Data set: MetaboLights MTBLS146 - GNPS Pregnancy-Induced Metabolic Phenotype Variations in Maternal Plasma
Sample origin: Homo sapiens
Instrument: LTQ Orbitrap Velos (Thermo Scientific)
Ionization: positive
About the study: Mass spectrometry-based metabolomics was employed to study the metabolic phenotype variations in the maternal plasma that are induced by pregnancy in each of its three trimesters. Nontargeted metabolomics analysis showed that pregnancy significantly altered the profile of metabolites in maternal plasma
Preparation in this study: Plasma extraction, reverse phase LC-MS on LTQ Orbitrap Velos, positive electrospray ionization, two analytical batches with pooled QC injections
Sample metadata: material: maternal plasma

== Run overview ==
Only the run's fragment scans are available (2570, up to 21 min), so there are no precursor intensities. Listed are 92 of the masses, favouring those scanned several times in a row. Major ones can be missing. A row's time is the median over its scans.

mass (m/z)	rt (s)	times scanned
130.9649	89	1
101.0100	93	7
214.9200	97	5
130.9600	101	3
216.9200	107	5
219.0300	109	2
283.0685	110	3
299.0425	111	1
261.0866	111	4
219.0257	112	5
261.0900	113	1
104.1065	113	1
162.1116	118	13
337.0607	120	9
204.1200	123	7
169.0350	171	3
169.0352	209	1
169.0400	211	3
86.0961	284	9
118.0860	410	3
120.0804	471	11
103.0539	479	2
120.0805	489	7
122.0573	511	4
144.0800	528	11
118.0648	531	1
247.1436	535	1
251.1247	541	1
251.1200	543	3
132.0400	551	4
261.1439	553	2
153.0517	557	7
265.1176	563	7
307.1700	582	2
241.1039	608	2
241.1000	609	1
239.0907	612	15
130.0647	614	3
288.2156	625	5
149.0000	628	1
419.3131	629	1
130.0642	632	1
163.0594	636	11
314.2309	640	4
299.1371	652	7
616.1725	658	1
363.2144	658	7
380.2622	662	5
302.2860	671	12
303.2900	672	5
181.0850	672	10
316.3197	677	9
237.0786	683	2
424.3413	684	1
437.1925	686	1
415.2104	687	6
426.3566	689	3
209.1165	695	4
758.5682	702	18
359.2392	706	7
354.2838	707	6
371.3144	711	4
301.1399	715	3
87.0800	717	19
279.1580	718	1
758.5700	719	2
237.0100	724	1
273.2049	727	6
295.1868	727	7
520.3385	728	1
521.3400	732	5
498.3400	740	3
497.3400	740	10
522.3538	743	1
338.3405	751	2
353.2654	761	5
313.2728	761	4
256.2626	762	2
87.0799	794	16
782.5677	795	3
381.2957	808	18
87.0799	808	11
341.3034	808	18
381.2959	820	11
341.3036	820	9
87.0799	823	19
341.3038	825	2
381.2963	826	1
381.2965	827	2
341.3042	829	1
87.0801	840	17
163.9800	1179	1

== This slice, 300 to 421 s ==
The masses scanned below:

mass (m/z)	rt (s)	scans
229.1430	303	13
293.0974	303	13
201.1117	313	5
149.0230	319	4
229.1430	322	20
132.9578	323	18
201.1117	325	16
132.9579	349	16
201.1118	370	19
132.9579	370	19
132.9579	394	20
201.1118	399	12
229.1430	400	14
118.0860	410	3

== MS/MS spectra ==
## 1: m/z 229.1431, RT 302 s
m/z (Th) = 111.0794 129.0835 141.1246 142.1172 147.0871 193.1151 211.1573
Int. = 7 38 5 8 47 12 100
Tentative composition C12H21O4+. A better scan would help confirm this. Some main peaks are unassigned, so the spectrum may be mixed.

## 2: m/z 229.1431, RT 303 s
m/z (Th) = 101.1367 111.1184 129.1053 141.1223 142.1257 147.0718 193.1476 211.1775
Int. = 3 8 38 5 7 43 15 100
Tentative composition C12H21O4+. A better scan would help confirm this. Some main peaks are unassigned, so the spectrum may be mixed.

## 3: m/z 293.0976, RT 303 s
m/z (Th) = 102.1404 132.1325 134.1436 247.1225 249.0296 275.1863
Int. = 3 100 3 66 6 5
Tentative composition C10H17N2O8+. This ion alone may not settle the call. Some main peaks are unassigned, so the spectrum may be mixed.

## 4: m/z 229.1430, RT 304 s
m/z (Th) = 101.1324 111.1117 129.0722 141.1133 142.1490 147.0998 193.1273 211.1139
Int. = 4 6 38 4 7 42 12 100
The ion is C12H21O4+. A better scan would help confirm this. Some main peaks are unassigned, so the spectrum may be mixed.

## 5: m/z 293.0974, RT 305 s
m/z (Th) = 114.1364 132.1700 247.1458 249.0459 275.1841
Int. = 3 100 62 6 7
Tentative composition C10H17N2O8+. This ion alone may not settle the call. Some main peaks are unassigned, so the spectrum may be mixed.

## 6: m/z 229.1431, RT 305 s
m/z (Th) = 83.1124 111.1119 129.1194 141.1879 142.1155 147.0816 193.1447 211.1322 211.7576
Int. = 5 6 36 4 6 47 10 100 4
Mass differences fit H2O to 211.1322. Tentative composition C12H21O4+. A better scan would help confirm this.

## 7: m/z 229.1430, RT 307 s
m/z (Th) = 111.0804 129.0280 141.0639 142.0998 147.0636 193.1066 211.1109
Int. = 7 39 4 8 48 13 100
The ion is C12H21O4+. A better scan would help confirm this. Some main peaks are unassigned, so the spectrum may be mixed.

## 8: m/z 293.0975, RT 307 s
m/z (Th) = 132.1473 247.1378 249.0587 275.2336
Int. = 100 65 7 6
Tentative composition C10H17N2O8+. This ion alone may not settle the call. Some main peaks are unassigned, so the spectrum may be mixed.

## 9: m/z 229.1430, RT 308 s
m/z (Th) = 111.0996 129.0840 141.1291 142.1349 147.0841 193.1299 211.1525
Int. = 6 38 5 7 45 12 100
Tentative composition C12H21O4+. A better scan would help confirm this. Some main peaks are unassigned, so the spectrum may be mixed.

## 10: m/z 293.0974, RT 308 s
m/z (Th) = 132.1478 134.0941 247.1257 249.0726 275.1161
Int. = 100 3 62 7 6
Tentative composition C10H17N2O8+. This ion alone may not settle the call. Some main peaks are unassigned, so the spectrum may be mixed.

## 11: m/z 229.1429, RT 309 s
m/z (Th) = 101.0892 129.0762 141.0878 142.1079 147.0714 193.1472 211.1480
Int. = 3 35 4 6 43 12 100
Tentative composition C12H21O4+. A better scan would help confirm this. Some main peaks are unassigned, so the spectrum may be mixed.

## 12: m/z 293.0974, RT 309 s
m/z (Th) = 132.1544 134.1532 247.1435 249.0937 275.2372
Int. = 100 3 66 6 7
Tentative composition C10H17N2O8+. This ion alone may not settle the call. Some main peaks are unassigned, so the spectrum may be mixed.

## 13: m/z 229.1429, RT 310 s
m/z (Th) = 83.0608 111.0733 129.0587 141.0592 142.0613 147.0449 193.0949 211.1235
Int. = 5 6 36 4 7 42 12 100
Tentative composition C12H21O4+. A better scan would help confirm this. Some main peaks are unassigned, so the spectrum may be mixed.

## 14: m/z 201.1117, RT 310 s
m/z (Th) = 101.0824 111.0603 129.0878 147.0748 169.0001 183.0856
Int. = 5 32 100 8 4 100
Tentative composition C10H17O4+. A better scan would help confirm this. Some main peaks are unassigned, so the spectrum may be mixed.

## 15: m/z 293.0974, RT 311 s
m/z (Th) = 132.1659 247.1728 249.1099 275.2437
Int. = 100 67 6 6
Tentative composition C10H17N2O8+. This ion alone may not settle the call. Some main peaks are unassigned, so the spectrum may be mixed.

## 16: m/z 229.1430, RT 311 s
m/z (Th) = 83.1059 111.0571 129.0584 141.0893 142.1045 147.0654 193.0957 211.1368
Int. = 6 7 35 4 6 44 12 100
Tentative composition C12H21O4+. A better scan would help confirm this. Some main peaks are unassigned, so the spectrum may be mixed.

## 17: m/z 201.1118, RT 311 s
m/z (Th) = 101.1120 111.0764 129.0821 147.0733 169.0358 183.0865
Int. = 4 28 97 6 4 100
Tentative composition C10H17O4+. A better scan would help confirm this. Some main peaks are unassigned, so the spectrum may be mixed.

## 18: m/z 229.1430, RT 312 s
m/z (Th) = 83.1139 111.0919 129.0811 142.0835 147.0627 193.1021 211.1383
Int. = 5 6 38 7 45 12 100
Tentative composition C12H21O4+. A better scan would help confirm this. Some main peaks are unassigned, so the spectrum may be mixed.

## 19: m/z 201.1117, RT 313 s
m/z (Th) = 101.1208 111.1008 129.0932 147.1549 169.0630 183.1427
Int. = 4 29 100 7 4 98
Tentative composition C10H17O4+. A better scan would help confirm this. Some main peaks are unassigned, so the spectrum may be mixed.

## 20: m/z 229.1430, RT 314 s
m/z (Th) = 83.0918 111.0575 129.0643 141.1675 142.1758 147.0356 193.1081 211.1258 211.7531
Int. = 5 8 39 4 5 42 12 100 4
Tentative composition C12H21O4+. A better scan would help confirm this. Some main peaks are unassigned, so the spectrum may be mixed.

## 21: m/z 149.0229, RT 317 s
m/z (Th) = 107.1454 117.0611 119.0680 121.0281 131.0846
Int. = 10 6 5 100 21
Mass differences fit CO to 121.0281. Tentative composition C8H5O3+.

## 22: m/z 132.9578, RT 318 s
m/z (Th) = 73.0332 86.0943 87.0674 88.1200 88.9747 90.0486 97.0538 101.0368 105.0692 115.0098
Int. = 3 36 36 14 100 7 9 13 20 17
Reads as inorganic or metal-containing ion. A better scan would help confirm this.

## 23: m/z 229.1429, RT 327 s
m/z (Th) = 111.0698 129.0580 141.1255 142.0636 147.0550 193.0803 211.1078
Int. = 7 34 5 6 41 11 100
The ion is C12H21O4+. A better scan would help confirm this. Some main peaks are unassigned, so the spectrum may be mixed.

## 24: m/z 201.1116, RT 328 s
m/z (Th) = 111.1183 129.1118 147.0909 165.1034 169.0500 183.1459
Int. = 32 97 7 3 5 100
Tentative composition C10H17O4+. A better scan would help confirm this.

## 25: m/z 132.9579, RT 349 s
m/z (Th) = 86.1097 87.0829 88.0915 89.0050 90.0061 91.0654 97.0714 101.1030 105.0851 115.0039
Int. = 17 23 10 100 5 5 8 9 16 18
Reads as inorganic or metal-containing ion. A better scan would help confirm this.

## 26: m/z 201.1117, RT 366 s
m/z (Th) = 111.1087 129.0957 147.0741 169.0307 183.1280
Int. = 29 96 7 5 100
Tentative composition C10H17O4+. A better scan would help confirm this. Some main peaks are unassigned, so the spectrum may be mixed.

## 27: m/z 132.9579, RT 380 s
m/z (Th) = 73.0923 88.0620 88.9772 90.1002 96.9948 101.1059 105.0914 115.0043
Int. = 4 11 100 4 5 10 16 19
Reads as inorganic or metal-containing ion. A better scan would help confirm this.

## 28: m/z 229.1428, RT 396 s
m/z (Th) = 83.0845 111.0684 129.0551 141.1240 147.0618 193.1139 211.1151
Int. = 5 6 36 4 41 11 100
The ion is C12H21O4+. A better scan would help confirm this. Some main peaks are unassigned, so the spectrum may be mixed.

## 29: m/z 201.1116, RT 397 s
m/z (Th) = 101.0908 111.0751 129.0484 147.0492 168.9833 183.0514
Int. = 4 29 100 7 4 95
Tentative composition C10H17O4+. A better scan would help confirm this. Some main peaks are unassigned, so the spectrum may be mixed.

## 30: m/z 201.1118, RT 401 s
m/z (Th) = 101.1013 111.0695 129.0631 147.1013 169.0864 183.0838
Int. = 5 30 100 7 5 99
Tentative composition C10H17O4+. A better scan would help confirm this. Some main peaks are unassigned, so the spectrum may be mixed.

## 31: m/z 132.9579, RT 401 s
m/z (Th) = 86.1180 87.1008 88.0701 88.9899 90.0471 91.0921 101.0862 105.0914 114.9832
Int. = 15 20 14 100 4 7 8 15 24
Reads as inorganic or metal-containing ion. A better scan would help confirm this.

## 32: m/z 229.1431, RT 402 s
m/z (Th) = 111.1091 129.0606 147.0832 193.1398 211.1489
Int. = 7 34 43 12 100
Tentative composition C12H21O4+. A better scan would help confirm this. Some main peaks are unassigned, so the spectrum may be mixed.

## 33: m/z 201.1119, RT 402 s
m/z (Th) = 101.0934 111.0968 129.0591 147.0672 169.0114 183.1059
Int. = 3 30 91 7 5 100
Tentative composition C10H17O4+. A better scan would help confirm this. Some main peaks are unassigned, so the spectrum may be mixed.

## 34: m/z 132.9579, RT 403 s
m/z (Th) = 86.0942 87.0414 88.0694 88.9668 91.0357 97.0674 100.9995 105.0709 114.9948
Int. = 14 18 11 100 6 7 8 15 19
Reads as inorganic or metal-containing ion. A better scan would help confirm this.

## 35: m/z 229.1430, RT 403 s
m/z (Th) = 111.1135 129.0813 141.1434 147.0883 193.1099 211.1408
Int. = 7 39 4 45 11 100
Tentative composition C12H21O4+. A better scan would help confirm this. Some main peaks are unassigned, so the spectrum may be mixed.

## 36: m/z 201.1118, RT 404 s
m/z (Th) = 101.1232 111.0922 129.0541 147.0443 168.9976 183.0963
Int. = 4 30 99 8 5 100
Tentative composition C10H17O4+. A better scan would help confirm this. Some main peaks are unassigned, so the spectrum may be mixed.

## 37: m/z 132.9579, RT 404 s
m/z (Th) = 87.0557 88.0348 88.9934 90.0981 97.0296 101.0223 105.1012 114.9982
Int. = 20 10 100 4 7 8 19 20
Reads as inorganic or metal-containing ion. A better scan would help confirm this.

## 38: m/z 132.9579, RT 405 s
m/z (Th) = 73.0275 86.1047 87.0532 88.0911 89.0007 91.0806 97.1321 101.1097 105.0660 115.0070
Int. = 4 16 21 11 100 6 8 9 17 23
Reads as inorganic or metal-containing ion. A better scan would help confirm this.

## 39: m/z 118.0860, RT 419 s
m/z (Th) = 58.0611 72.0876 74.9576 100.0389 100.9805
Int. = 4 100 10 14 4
Tentative composition C5H12NO2+. A better scan would help confirm this. Some main peaks are unassigned, so the spectrum may be mixed.

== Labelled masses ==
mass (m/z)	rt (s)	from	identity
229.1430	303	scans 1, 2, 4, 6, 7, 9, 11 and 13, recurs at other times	tentatively C12H21O4+ (the spectrum may be mixed) (perhaps background, or a peak's tail)
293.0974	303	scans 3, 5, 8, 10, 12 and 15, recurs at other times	tentatively C10H17N2O8+ (the spectrum may be mixed) (perhaps background, or a peak's tail)
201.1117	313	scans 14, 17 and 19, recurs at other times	tentatively C10H17O4+ (the spectrum may be mixed) (perhaps background, or a peak's tail)
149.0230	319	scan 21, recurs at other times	tentatively C8H5O3+ (perhaps background, or a peak's tail)
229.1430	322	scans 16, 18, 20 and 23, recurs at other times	tentatively C12H21O4+ (the spectrum may be mixed) (perhaps background, or a peak's tail)
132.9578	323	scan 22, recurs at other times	probably an inorganic or metal-containing ion (perhaps background, or a peak's tail)
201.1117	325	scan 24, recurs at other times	tentatively C10H17O4+ (perhaps background, or a peak's tail)
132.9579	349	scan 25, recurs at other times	probably an inorganic or metal-containing ion (perhaps background, or a peak's tail)
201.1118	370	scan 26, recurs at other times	tentatively C10H17O4+ (the spectrum may be mixed) (perhaps background, or a peak's tail)
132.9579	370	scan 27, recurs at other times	probably an inorganic or metal-containing ion (perhaps background, or a peak's tail)
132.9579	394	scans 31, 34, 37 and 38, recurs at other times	probably an inorganic or metal-containing ion (perhaps background, or a peak's tail)
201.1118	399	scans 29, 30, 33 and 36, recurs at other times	tentatively C10H17O4+ (the spectrum may be mixed) (perhaps background, or a peak's tail)
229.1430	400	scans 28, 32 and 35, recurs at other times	probably C12H21O4+ (the spectrum may be mixed) (perhaps background, or a peak's tail)
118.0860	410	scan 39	tentatively C5H12NO2+ (the spectrum may be mixed)